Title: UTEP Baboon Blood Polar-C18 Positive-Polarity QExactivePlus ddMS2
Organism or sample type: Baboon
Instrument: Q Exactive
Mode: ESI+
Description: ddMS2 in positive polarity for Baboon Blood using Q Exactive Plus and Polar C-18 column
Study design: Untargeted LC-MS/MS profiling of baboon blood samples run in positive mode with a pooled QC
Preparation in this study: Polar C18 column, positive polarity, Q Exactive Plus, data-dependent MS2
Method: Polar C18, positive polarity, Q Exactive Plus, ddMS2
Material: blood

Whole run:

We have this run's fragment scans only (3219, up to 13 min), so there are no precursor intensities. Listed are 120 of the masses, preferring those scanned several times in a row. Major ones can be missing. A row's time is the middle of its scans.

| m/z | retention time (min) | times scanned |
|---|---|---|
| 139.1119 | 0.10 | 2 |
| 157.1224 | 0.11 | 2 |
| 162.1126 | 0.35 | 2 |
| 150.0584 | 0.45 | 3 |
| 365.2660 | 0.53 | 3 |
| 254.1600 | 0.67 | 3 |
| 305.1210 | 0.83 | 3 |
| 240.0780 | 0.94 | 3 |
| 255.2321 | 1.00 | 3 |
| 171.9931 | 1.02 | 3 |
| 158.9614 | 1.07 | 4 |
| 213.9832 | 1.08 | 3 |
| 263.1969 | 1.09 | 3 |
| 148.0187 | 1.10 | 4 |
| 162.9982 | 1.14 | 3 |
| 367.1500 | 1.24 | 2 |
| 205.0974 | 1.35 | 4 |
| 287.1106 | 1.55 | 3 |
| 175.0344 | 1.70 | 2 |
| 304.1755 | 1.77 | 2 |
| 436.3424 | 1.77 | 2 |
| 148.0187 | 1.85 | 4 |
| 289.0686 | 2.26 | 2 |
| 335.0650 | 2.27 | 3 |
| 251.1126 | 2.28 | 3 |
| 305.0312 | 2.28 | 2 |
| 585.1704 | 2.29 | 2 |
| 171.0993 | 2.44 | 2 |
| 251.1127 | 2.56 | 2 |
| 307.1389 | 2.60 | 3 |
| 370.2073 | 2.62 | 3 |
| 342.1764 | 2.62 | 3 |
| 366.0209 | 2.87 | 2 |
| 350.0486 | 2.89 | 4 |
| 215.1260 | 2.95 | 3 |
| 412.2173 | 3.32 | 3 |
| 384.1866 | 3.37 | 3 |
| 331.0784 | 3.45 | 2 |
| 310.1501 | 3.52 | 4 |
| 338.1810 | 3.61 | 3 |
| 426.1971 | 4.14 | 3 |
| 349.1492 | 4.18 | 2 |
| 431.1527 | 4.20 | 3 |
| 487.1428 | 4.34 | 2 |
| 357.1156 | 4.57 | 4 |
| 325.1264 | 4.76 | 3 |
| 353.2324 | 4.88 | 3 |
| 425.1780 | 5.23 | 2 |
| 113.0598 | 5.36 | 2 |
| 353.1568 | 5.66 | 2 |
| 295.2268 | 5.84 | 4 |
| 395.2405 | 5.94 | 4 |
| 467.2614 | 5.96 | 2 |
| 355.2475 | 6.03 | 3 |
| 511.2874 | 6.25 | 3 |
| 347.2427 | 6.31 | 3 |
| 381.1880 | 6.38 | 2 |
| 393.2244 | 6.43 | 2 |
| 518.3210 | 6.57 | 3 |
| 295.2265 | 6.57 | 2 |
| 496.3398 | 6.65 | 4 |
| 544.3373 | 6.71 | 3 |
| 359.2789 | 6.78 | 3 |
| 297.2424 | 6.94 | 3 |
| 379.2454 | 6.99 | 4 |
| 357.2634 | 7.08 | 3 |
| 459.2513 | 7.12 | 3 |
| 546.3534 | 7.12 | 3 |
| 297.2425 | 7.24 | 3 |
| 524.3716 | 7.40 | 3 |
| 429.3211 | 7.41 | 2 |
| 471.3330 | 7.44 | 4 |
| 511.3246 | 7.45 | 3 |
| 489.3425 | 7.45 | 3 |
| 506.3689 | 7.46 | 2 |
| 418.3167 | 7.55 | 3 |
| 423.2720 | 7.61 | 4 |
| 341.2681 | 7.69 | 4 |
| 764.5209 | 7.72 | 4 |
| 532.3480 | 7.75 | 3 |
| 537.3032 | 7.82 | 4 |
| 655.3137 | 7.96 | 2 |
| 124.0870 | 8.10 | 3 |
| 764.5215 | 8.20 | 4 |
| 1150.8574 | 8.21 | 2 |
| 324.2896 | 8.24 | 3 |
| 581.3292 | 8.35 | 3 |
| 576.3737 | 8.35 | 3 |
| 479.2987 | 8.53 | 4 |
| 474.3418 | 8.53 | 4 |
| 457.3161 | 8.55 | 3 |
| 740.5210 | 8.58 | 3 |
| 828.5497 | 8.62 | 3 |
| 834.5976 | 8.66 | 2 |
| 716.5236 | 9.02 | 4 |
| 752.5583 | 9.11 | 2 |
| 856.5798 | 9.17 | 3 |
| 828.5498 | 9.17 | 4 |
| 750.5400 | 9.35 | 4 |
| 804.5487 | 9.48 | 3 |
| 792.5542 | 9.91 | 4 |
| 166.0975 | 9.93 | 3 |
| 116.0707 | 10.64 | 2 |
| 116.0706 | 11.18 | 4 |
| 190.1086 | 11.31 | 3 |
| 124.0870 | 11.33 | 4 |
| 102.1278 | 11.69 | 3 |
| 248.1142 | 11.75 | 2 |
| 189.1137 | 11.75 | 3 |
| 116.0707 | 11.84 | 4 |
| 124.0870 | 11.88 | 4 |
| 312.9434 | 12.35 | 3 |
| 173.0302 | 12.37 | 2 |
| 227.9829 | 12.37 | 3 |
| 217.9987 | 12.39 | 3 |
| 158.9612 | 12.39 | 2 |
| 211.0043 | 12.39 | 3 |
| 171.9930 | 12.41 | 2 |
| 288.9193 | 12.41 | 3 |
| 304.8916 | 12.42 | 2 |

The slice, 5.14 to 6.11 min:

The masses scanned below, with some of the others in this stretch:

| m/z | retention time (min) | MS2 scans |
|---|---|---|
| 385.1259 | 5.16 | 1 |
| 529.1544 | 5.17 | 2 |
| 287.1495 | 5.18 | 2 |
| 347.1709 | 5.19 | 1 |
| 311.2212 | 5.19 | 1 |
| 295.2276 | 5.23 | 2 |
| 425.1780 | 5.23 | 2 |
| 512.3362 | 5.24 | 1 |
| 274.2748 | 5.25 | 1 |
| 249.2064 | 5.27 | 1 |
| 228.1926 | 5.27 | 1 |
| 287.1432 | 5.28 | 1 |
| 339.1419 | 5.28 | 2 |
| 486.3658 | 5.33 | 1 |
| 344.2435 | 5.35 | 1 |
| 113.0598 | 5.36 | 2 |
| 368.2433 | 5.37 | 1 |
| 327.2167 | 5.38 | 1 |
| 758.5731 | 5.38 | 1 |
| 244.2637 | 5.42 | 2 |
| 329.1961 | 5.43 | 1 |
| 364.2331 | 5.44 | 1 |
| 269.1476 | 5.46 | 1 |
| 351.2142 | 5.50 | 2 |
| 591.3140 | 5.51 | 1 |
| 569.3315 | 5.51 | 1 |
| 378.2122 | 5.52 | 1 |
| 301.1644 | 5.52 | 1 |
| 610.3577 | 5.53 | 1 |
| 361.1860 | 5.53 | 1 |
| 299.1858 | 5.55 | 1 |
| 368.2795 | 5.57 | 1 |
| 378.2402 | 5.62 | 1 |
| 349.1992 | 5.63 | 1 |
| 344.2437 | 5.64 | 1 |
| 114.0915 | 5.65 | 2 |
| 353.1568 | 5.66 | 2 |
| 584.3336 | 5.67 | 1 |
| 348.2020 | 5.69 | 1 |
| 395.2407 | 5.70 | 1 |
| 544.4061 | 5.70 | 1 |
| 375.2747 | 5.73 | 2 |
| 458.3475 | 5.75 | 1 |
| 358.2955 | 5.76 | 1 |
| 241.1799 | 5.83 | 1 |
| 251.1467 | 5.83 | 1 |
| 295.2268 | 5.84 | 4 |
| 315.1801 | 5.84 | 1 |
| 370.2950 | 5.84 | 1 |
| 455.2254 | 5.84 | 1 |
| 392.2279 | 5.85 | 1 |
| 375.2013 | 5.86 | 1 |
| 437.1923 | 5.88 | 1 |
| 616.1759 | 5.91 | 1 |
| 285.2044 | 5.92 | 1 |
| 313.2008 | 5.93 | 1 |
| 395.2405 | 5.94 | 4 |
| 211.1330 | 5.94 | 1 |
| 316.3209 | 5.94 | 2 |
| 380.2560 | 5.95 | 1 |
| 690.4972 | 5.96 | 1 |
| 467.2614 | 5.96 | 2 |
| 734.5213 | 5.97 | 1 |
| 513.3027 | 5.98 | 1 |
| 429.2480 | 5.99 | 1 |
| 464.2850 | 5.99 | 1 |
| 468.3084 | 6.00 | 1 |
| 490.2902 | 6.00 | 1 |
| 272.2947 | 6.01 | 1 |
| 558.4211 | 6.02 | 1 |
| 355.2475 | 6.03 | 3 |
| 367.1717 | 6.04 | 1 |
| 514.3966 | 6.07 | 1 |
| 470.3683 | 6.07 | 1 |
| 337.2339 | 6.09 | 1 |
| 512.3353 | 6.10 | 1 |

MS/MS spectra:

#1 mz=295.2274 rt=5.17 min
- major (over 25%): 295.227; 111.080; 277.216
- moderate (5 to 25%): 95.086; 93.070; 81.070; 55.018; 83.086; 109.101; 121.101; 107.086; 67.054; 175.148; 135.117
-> Composition C18H31O3+; not identified further. (p = 1.00).
Assigned peaks: 55.018 = C3H3O+; 67.054 = C5H7+; 81.070 = C6H9+; 83.086 = C6H11+; 93.070 = C7H9+; 95.086 = C7H11+; 107.086 = C8H11+; 109.101 = C8H13+; 111.080 = C7H11O+; 121.101 = C9H13+; 135.117 = C10H15+; 175.148 = C13H19+; 277.216 = C18H29O2+; 295.227 = C18H31O3+ (precursor)

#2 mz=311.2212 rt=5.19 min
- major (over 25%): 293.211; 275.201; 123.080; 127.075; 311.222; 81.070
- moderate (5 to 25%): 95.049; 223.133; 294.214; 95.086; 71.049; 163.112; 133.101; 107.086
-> Composition C18H31O4+; not identified further. (p = 1.00).
Assigned peaks: 71.049 = C4H7O+; 81.070 = C6H9+; 95.049 = C6H7O+; 95.086 = C7H11+; 107.086 = C8H11+; 123.080 = C8H11O+; 127.075 = C7H11O2+; 133.101 = C10H13+; 163.112 = C11H15O+; 223.133 = C13H19O3+; 275.201 = C18H27O2+; 293.211 = C18H29O3+; 311.222 = C18H31O4+ (precursor)

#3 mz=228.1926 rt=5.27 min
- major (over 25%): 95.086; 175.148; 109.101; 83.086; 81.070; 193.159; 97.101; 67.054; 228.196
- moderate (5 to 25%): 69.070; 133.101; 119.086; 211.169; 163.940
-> Unassigned.

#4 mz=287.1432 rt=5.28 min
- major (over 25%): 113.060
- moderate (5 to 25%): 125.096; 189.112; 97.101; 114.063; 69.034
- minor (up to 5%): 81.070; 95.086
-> Small ions: 125.096 C8H13O+, 113.060 C6H9O2+, 97.101 C7H13+, 69.034 C4H5O+.

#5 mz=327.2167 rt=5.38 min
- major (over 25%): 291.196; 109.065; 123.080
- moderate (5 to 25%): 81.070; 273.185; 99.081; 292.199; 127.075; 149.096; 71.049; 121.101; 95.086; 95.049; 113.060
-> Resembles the [M+H-H2O]+ spectrum of FA 18:2;O3 (m/z 311.2217); the precursor differs by +O. That gives C18H31O5+. The scaffold is a hypothesis.
Assigned peaks: 71.049 = C4H7O+; 81.070 = C6H9+; 95.049 = C6H7O+; 95.086 = C7H11+; 99.081 = C6H11O+; 109.065 = C7H9O+; 113.060 = C6H9O2+; 121.101 = C9H13+; 123.080 = C8H11O+; 127.075 = C7H11O2+; 149.096 = C10H13O+; 273.185 = C18H25O2+; 291.196 = C18H27O3+

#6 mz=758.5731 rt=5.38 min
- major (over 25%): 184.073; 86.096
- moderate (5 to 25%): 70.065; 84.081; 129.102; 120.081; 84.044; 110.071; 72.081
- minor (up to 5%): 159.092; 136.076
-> phosphatidylcholine; PC 34:2; C42H80NO8P; [M+H]+. Only the total of carbons and double bonds is known.
Assigned peaks: 70.065 = C4H8N+; 72.081 = C4H10N+; 84.044 = C4H6NO+; 84.081 = C5H10N+; 86.096 = C5H12N+; 120.081 = C8H10N+; 136.076 = C8H10NO+; 184.073 = C5H15NO4P+

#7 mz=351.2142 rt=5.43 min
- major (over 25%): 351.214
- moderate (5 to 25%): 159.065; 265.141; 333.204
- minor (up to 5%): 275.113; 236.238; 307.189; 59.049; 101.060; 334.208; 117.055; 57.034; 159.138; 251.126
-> C18H32NaO5+; most likely C18H32O5 as [M+Na]+. No structure assigned. (p = 0.97).
Assigned peaks: 57.034 = C3H5O+; 59.049 = C3H7O+; 101.060 = C5H9O2+; 117.055 = C5H9O3+; 159.065 = C7H11O4+; 159.138 = C9H19O2+; 251.126 = C12H20NaO4+; 265.141 = C13H22NaO4+; 307.189 = C16H28NaO4+; 333.204 = C18H30NaO4+; 351.214 = C18H32NaO5+ (precursor)

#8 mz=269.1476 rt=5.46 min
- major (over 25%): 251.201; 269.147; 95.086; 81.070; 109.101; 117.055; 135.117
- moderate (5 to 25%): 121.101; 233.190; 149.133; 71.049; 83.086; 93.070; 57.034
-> Small ions: 121.101 C9H13+, 117.055 C5H9O3+, 109.101 C8H13+, 95.086 C7H11+, 83.086 C6H11+, 81.070 C6H9+, 71.049 C4H7O+, 57.034 C3H5O+.

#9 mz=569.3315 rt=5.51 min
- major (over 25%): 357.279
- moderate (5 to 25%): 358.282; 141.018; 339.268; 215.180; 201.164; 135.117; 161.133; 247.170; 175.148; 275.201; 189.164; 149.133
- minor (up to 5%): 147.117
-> Putatively 23-carboxy-7-hydroxy-24-norcholan-3-yl b-D-glucopyranosiduronic acid (C30H48O10, [M+H]+): CC(CCC(=O)O)C1CCC2C3C(O)CC4CC(OC5OC(C(=O)O)C(O)C(O)C5O)CCC4(C)C3CCC12C Ambiguous: CC(CCC(=O)O)C1CCC2C3CCC4CC(OC5OC(C(=O)O)C(O)C(O)C5O)CCC4(C)C3CC(O)C12C fits too. (Lipids and lipid-like molecules / Steroids and steroid derivatives).
Assigned peaks: 135.117 = C10H15+; 141.018 = C6H5O4+; 147.117 = C11H15+; 149.133 = C11H17+; 161.133 = C12H17+; 175.148 = C13H19+; 189.164 = C14H21+; 201.164 = C15H21+; 215.180 = C16H23+; 247.170 = C16H23O2+; 275.201 = C18H27O2+; 339.268 = C24H35O+; 357.279 = C24H37O2+

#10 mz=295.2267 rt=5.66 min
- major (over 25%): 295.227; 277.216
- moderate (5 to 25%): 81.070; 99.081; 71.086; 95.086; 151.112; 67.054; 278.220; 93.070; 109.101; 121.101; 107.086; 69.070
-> Composition C18H31O3+; not identified further. (p = 1.00).
Assigned peaks: 67.054 = C5H7+; 69.070 = C5H9+; 71.086 = C5H11+; 81.070 = C6H9+; 93.070 = C7H9+; 95.086 = C7H11+; 99.081 = C6H11O+; 107.086 = C8H11+; 109.101 = C8H13+; 121.101 = C9H13+; 151.112 = C10H15O+; 277.216 = C18H29O2+; 295.227 = C18H31O3+ (precursor)

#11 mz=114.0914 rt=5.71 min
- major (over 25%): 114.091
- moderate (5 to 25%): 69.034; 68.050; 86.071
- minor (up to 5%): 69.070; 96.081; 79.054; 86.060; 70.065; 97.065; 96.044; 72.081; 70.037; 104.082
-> Composition C6H12NO+; not identified further. (p = 1.00).
Assigned peaks: 68.050 = C4H6N+; 69.034 = C4H5O+; 69.070 = C5H9+; 70.065 = C4H8N+; 72.081 = C4H10N+; 79.054 = C6H7+; 86.060 = C4H8NO+; 96.081 = C6H10N+; 97.065 = C6H9O+; 114.091 = C6H12NO+ (precursor)

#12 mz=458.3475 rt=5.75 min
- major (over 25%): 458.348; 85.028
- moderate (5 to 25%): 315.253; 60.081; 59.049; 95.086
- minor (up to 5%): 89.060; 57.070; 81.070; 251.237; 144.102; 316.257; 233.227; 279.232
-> Level 3: CAR 18:1;O2 | C25H47NO6 | [M+H]+.
Assigned peaks: 57.070 = C4H9+; 59.049 = C3H7O+; 60.081 = C3H10N+; 81.070 = C6H9+; 85.028 = C4H5O2+; 95.086 = C7H11+; 144.102 = C7H14NO2+; 233.227 = C17H29+; 251.237 = C17H31O+; 279.232 = C18H31O2+; 315.253 = C18H35O4+; 458.348 = C25H48NO6+ (precursor)

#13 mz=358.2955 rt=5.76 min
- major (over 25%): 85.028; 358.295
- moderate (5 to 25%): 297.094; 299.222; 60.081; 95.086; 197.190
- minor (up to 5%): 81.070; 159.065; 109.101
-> acylcarnitine; CAR 13:0; C20H39NO4; [M+H]+.
Assigned peaks: 60.081 = C3H10N+; 81.070 = C6H9+; 85.028 = C4H5O2+; 95.086 = C7H11+; 109.101 = C8H13+; 159.065 = C7H11O4+; 197.190 = C13H25O+; 299.222 = C17H31O4+; 358.295 = C20H40NO4+ (precursor)

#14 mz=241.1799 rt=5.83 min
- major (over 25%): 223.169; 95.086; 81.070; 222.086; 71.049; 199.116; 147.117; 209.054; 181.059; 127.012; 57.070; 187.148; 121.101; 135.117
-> Composition C14H25O3+; not identified further. Another ion of the same compound would help confirm this. (p = 0.98).
Assigned peaks: 57.070 = C4H9+; 71.049 = C4H7O+; 81.070 = C6H9+; 95.086 = C7H11+; 121.101 = C9H13+; 135.117 = C10H15+; 147.117 = C11H15+; 187.148 = C14H19+; 223.169 = C14H23O2+

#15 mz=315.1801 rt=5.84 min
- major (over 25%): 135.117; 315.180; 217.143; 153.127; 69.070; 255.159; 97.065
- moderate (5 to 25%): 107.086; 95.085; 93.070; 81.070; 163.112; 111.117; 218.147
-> Composition C16H27O6+; not identified further. (p = 0.97).
Assigned peaks: 69.070 = C5H9+; 81.070 = C6H9+; 93.070 = C7H9+; 95.085 = C7H11+; 97.065 = C6H9O+; 107.086 = C8H11+; 111.117 = C8H15+; 135.117 = C10H15+; 153.127 = C10H17O+; 163.112 = C11H15O+; 217.143 = C11H21O4+; 255.159 = C14H23O4+; 315.180 = C16H27O6+ (precursor)

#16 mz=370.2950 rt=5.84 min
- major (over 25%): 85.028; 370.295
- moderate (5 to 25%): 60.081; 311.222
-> Level 3: CAR 14:1 | C21H39NO4 | [M+H]+.
Assigned peaks: 60.081 = C3H10N+; 85.028 = C4H5O2+; 311.222 = C18H31O4+; 370.295 = C21H40NO4+ (precursor)

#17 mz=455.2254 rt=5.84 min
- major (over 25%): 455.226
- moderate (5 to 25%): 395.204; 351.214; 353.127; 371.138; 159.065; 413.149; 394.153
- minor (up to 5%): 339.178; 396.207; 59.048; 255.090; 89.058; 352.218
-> C21H36NaO9+; most likely C21H36O9 as [M+Na]+. No structure assigned. (p = 0.95).
Assigned peaks: 59.048 = C3H7O+; 159.065 = C7H11O4+; 339.178 = C16H28NaO6+; 351.214 = C18H32NaO5+; 395.204 = C19H32NaO7+; 455.226 = C21H36NaO9+ (precursor)

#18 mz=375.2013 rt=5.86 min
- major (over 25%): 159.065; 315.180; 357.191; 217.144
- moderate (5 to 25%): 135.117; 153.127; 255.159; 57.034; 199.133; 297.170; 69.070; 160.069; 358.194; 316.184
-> Composition C18H31O8+; not identified further. (p = 1.00). Likely class: Glycerolipids.
Assigned peaks: 57.034 = C3H5O+; 69.070 = C5H9+; 135.117 = C10H15+; 153.127 = C10H17O+; 159.065 = C7H11O4+; 199.133 = C11H19O3+; 217.144 = C11H21O4+; 255.159 = C14H23O4+; 297.170 = C16H25O5+; 315.180 = C16H27O6+; 357.191 = C18H29O7+

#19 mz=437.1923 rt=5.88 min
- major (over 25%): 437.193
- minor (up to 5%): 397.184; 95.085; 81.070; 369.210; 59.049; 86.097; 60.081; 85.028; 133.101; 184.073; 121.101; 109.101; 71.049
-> Small ions: 133.101 C10H13+, 121.101 C9H13+, 109.101 C8H13+, 95.085 C7H11+, 86.097 C5H12N+, 85.028 C4H5O2+, 81.070 C6H9+, 71.049 C4H7O+, 60.081 C3H10N+, 59.049 C3H7O+. Often a marker: 85.028 (the acylcarnitine marker); isomers are possible.

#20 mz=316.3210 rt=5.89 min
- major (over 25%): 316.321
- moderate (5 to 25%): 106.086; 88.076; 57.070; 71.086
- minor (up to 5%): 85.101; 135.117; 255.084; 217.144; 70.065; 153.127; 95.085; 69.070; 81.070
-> Composition C19H42NO2+; not identified further. (p = 1.00).
Assigned peaks: 57.070 = C4H9+; 69.070 = C5H9+; 71.086 = C5H11+; 81.070 = C6H9+; 85.101 = C6H13+; 95.085 = C7H11+; 135.117 = C10H15+; 153.127 = C10H17O+; 316.321 = C19H42NO2+ (precursor)

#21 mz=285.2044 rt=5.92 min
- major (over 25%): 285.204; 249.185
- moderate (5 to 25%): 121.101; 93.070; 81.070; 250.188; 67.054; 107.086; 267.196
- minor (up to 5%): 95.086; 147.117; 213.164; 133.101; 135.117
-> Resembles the [M+H-H2O]+ spectrum of FA 18:2;O3 (m/z 311.2217); the precursor differs by -C2H2. Ion formula C16H29O4+. The scaffold is a hypothesis.
Assigned peaks: 67.054 = C5H7+; 81.070 = C6H9+; 93.070 = C7H9+; 95.086 = C7H11+; 107.086 = C8H11+; 121.101 = C9H13+; 133.101 = C10H13+; 135.117 = C10H15+; 147.117 = C11H15+; 213.164 = C16H21+; 249.185 = C16H25O2+; 267.196 = C16H27O3+; 285.204 = C16H29O4+ (precursor)

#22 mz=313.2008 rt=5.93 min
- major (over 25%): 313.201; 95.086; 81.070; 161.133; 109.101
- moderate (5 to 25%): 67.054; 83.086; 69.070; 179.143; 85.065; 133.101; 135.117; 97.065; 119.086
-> Tentative composition C17H29O5+. (p = 0.78).
Assigned peaks: 67.054 = C5H7+; 69.070 = C5H9+; 81.070 = C6H9+; 83.086 = C6H11+; 85.065 = C5H9O+; 95.086 = C7H11+; 97.065 = C6H9O+; 109.101 = C8H13+; 119.086 = C9H11+; 133.101 = C10H13+; 135.117 = C10H15+; 161.133 = C12H17+; 179.143 = C12H19O+; 313.201 = C17H29O5+ (precursor)

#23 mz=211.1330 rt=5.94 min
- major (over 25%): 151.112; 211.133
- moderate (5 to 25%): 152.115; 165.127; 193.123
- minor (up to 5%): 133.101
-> Composition C12H19O3+; not identified further. (p = 1.00).
Assigned peaks: 133.101 = C10H13+; 151.112 = C10H15O+; 165.127 = C11H17O+; 193.123 = C12H17O2+; 211.133 = C12H19O3+ (precursor)

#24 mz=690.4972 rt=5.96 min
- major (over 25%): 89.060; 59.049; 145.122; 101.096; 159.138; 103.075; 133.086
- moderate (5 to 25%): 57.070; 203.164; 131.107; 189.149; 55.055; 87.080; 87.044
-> C33H72NO13+; most likely C33H68O13 as [M+NH4]+. No structure assigned. (p = 0.98). Likely class: Organooxygen compounds.
Assigned peaks: 55.055 = C4H7+; 57.070 = C4H9+; 59.049 = C3H7O+; 87.044 = C4H7O2+; 87.080 = C5H11O+; 89.060 = C4H9O2+; 101.096 = C6H13O+; 103.075 = C5H11O2+; 131.107 = C7H15O2+; 133.086 = C6H13O3+; 145.122 = C8H17O2+; 159.138 = C9H19O2+; 189.149 = C10H21O3+; 203.164 = C11H23O3+

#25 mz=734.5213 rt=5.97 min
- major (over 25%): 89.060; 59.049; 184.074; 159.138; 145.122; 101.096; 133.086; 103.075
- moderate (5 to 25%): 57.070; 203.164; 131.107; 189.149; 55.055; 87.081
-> Small ions: 159.138 C9H19O2+, 145.122 C8H17O2+, 133.086 C6H13O3+, 131.107 C7H15O2+, 103.075 C5H11O2+, 101.096 C6H13O+, 89.060 C4H9O2+, 87.081 C5H11O+, 59.049 C3H7O+, 57.070 C4H9+, 55.055 C4H7+. Often a marker: 133.086 (polyethylene glycol unit), 89.060 (polyethylene glycol unit); isomers are possible.

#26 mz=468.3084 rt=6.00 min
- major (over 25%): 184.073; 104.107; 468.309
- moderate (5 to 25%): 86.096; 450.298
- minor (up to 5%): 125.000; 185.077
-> [M+H]+ of LPC 14:0, C22H46NO7P (rule-based lipid annotation).
Assigned peaks: 86.096 = C5H12N+; 104.107 = C5H14NO+; 125.000 = C2H6O4P+; 184.073 = C5H15NO4P+; 450.298 = C22H45NO6P+; 468.309 = C22H47NO7P+ (precursor)

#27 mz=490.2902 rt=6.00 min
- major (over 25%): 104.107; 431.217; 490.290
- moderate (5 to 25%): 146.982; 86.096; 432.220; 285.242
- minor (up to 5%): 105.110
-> Comes out with scan 26, and together they fit one molecule, C22H46NO7P, as [M+H]+ there and [M+Na]+ here. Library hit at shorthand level: LPC 14:0 | C22H46NO7P | [M+Na]+. The spectrum gives chain length, not branching or attachment site. (lysophosphatidylcholine).
Assigned peaks: 86.096 = C5H12N+; 104.107 = C5H14NO+; 146.982 = C2H5NaO4P+; 285.242 = C17H33O3+; 431.217 = C19H37NaO7P+; 490.290 = C22H46NNaO7P+ (precursor)

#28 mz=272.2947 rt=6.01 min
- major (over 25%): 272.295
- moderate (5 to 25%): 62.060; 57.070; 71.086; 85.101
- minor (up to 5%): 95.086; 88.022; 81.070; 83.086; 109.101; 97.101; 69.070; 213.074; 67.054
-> C17H38NO+; most likely C17H37NO as [M+H]+. No structure assigned. (p = 0.96).
Assigned peaks: 57.070 = C4H9+; 62.060 = C2H8NO+; 67.054 = C5H7+; 69.070 = C5H9+; 71.086 = C5H11+; 81.070 = C6H9+; 83.086 = C6H11+; 85.101 = C6H13+; 95.086 = C7H11+; 97.101 = C7H13+; 109.101 = C8H13+; 272.295 = C17H38NO+ (precursor)

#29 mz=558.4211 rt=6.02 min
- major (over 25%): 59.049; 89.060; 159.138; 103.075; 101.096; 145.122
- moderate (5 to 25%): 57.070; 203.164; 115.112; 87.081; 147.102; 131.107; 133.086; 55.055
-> C27H60NO10+; most likely C27H56O10 as [M+NH4]+. No structure assigned. (p = 0.96). Likely class: Organooxygen compounds.
Assigned peaks: 55.055 = C4H7+; 57.070 = C4H9+; 59.049 = C3H7O+; 87.081 = C5H11O+; 89.060 = C4H9O2+; 101.096 = C6H13O+; 103.075 = C5H11O2+; 115.112 = C7H15O+; 131.107 = C7H15O2+; 133.086 = C6H13O3+; 145.122 = C8H17O2+; 147.102 = C7H15O3+; 159.138 = C9H19O2+; 203.164 = C11H23O3+

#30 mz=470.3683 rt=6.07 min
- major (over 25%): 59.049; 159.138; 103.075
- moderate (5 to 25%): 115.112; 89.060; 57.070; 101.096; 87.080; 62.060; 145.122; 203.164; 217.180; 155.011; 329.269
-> C23H52NO8+; most likely C23H48O8 as [M+NH4]+. No structure assigned. (p = 0.96). Likely class: Organooxygen compounds.
Assigned peaks: 57.070 = C4H9+; 59.049 = C3H7O+; 87.080 = C5H11O+; 89.060 = C4H9O2+; 101.096 = C6H13O+; 103.075 = C5H11O2+; 115.112 = C7H15O+; 145.122 = C8H17O2+; 159.138 = C9H19O2+; 203.164 = C11H23O3+; 217.180 = C12H25O3+
Possible structures for C23H48O8 [M+NH4]+ (probability): CCCCOCCCOCCOCCOCCOCCOCCOCCOCCCC (in silico), p=8%; CCCCCOCCOCCOCCOCCOCCOCCOCCOCCCC, p=4%; other, p=88%

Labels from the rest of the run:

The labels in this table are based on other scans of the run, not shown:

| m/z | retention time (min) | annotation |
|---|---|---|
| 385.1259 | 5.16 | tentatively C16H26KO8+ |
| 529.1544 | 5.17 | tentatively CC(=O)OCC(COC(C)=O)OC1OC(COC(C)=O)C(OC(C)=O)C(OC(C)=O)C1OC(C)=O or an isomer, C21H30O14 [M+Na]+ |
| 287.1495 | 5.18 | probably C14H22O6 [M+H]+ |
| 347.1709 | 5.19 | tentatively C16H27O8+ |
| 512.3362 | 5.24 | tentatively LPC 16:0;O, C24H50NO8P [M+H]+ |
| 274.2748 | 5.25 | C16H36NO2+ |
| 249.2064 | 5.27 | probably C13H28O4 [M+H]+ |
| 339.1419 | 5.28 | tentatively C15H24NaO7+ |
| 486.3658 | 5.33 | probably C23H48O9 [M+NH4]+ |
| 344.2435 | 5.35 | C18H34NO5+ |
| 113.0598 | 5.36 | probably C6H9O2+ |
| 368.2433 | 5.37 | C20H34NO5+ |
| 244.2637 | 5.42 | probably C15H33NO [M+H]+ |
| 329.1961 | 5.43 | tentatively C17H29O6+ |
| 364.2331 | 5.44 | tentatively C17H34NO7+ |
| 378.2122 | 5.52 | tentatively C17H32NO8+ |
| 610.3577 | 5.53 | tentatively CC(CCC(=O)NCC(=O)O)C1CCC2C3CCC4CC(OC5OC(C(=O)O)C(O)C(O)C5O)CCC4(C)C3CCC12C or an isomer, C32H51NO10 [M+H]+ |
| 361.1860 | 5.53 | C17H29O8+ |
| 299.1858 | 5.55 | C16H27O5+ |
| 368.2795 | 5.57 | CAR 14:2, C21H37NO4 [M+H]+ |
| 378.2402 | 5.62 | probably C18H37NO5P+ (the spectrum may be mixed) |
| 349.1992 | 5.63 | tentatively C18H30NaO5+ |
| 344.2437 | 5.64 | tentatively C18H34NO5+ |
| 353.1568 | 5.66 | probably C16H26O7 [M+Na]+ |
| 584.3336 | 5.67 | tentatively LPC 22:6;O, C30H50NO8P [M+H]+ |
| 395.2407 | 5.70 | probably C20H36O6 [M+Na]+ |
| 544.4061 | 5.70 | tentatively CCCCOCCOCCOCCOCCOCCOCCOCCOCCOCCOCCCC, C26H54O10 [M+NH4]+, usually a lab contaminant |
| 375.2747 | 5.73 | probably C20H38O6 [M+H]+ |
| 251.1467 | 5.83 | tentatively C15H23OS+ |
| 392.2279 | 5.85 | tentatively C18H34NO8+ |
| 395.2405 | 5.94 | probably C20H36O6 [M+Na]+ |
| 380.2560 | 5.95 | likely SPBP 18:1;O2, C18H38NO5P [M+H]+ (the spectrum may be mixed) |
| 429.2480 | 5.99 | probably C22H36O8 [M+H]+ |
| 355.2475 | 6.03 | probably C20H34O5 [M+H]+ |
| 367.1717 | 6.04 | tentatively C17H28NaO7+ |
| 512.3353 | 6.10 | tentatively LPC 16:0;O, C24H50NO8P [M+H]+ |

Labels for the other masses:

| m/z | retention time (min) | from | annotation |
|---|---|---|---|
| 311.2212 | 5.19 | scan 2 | C18H31O4+ |
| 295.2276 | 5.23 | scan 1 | C18H31O3+ |
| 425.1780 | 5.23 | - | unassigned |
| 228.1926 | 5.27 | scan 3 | unassigned |
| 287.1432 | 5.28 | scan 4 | unassigned |
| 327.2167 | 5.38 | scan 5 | C18H31O5+ |
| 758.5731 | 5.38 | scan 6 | PC 34:2, C42H80NO8P [M+H]+ |
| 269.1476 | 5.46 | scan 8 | unassigned |
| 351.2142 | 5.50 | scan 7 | probably C18H32O5 [M+Na]+ |
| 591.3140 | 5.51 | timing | probably [M+Na]+ of the molecule that gives 569.3315 (C30H48O10) |
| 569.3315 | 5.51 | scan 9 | putatively 23-carboxy-7-hydroxy-24-norcholan-3-yl b-D-glucopyranosiduronic acid or an isomer, C30H48O10 [M+H]+ |
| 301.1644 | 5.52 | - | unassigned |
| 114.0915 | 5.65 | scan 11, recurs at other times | C6H12NO+ (perhaps background, or a peak's tail) |
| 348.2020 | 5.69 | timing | probably [M+NH4]+ of the molecule that gives 353.1568 (C16H26O7) |
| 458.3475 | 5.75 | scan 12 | CAR 18:1;O2, C25H47NO6 [M+H]+ |
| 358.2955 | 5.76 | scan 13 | CAR 13:0, C20H39NO4 [M+H]+ |
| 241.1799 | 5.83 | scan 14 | probably C14H25O3+ |
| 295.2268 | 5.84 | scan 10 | C18H31O3+ |
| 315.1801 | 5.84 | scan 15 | C16H27O6+ |
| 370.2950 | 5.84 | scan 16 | CAR 14:1, C21H39NO4 [M+H]+ |
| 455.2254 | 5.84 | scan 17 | probably C21H36O9 [M+Na]+ |
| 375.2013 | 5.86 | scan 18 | C18H31O8+ |
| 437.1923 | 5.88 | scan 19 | unassigned |
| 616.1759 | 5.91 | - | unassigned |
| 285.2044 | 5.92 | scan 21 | C16H29O4+ |
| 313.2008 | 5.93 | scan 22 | tentatively C17H29O5+ |
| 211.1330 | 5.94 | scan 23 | C12H19O3+ |
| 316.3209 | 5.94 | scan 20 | C19H42NO2+ |
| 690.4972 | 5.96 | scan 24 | probably C33H68O13 [M+NH4]+ |
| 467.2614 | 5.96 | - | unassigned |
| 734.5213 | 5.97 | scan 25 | unassigned |
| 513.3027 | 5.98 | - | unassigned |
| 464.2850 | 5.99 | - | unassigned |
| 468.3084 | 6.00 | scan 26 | LPC 14:0, C22H46NO7P [M+H]+ |
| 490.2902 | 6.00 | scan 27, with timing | probably [M+Na]+ of the molecule that gives 468.3084 (LPC 14:0) |
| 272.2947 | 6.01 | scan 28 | probably C17H37NO [M+H]+ |
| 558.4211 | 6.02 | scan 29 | probably C27H56O10 [M+NH4]+ |
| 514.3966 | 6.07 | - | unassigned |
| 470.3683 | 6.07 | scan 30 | probably C23H48O8 [M+NH4]+ |
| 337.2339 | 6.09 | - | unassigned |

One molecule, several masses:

- At 5.51 min, 2 masses probably come from one molecule, putatively 23-carboxy-7-hydroxy-24-norcholan-3-yl b-D-glucopyranosiduronic acid or an isomer (C30H48O10): 569.3315 [M+H]+ and 591.3140 [M+Na]+.
- At 5.66 min, 2 masses probably come from one molecule, C16H26O7: 353.1568 [M+Na]+ and 348.2020 [M+NH4]+.
- At 6.00 min, 2 masses probably come from one molecule, LPC 14:0 (C22H46NO7P): 468.3084 [M+H]+ and 490.2902 [M+Na]+.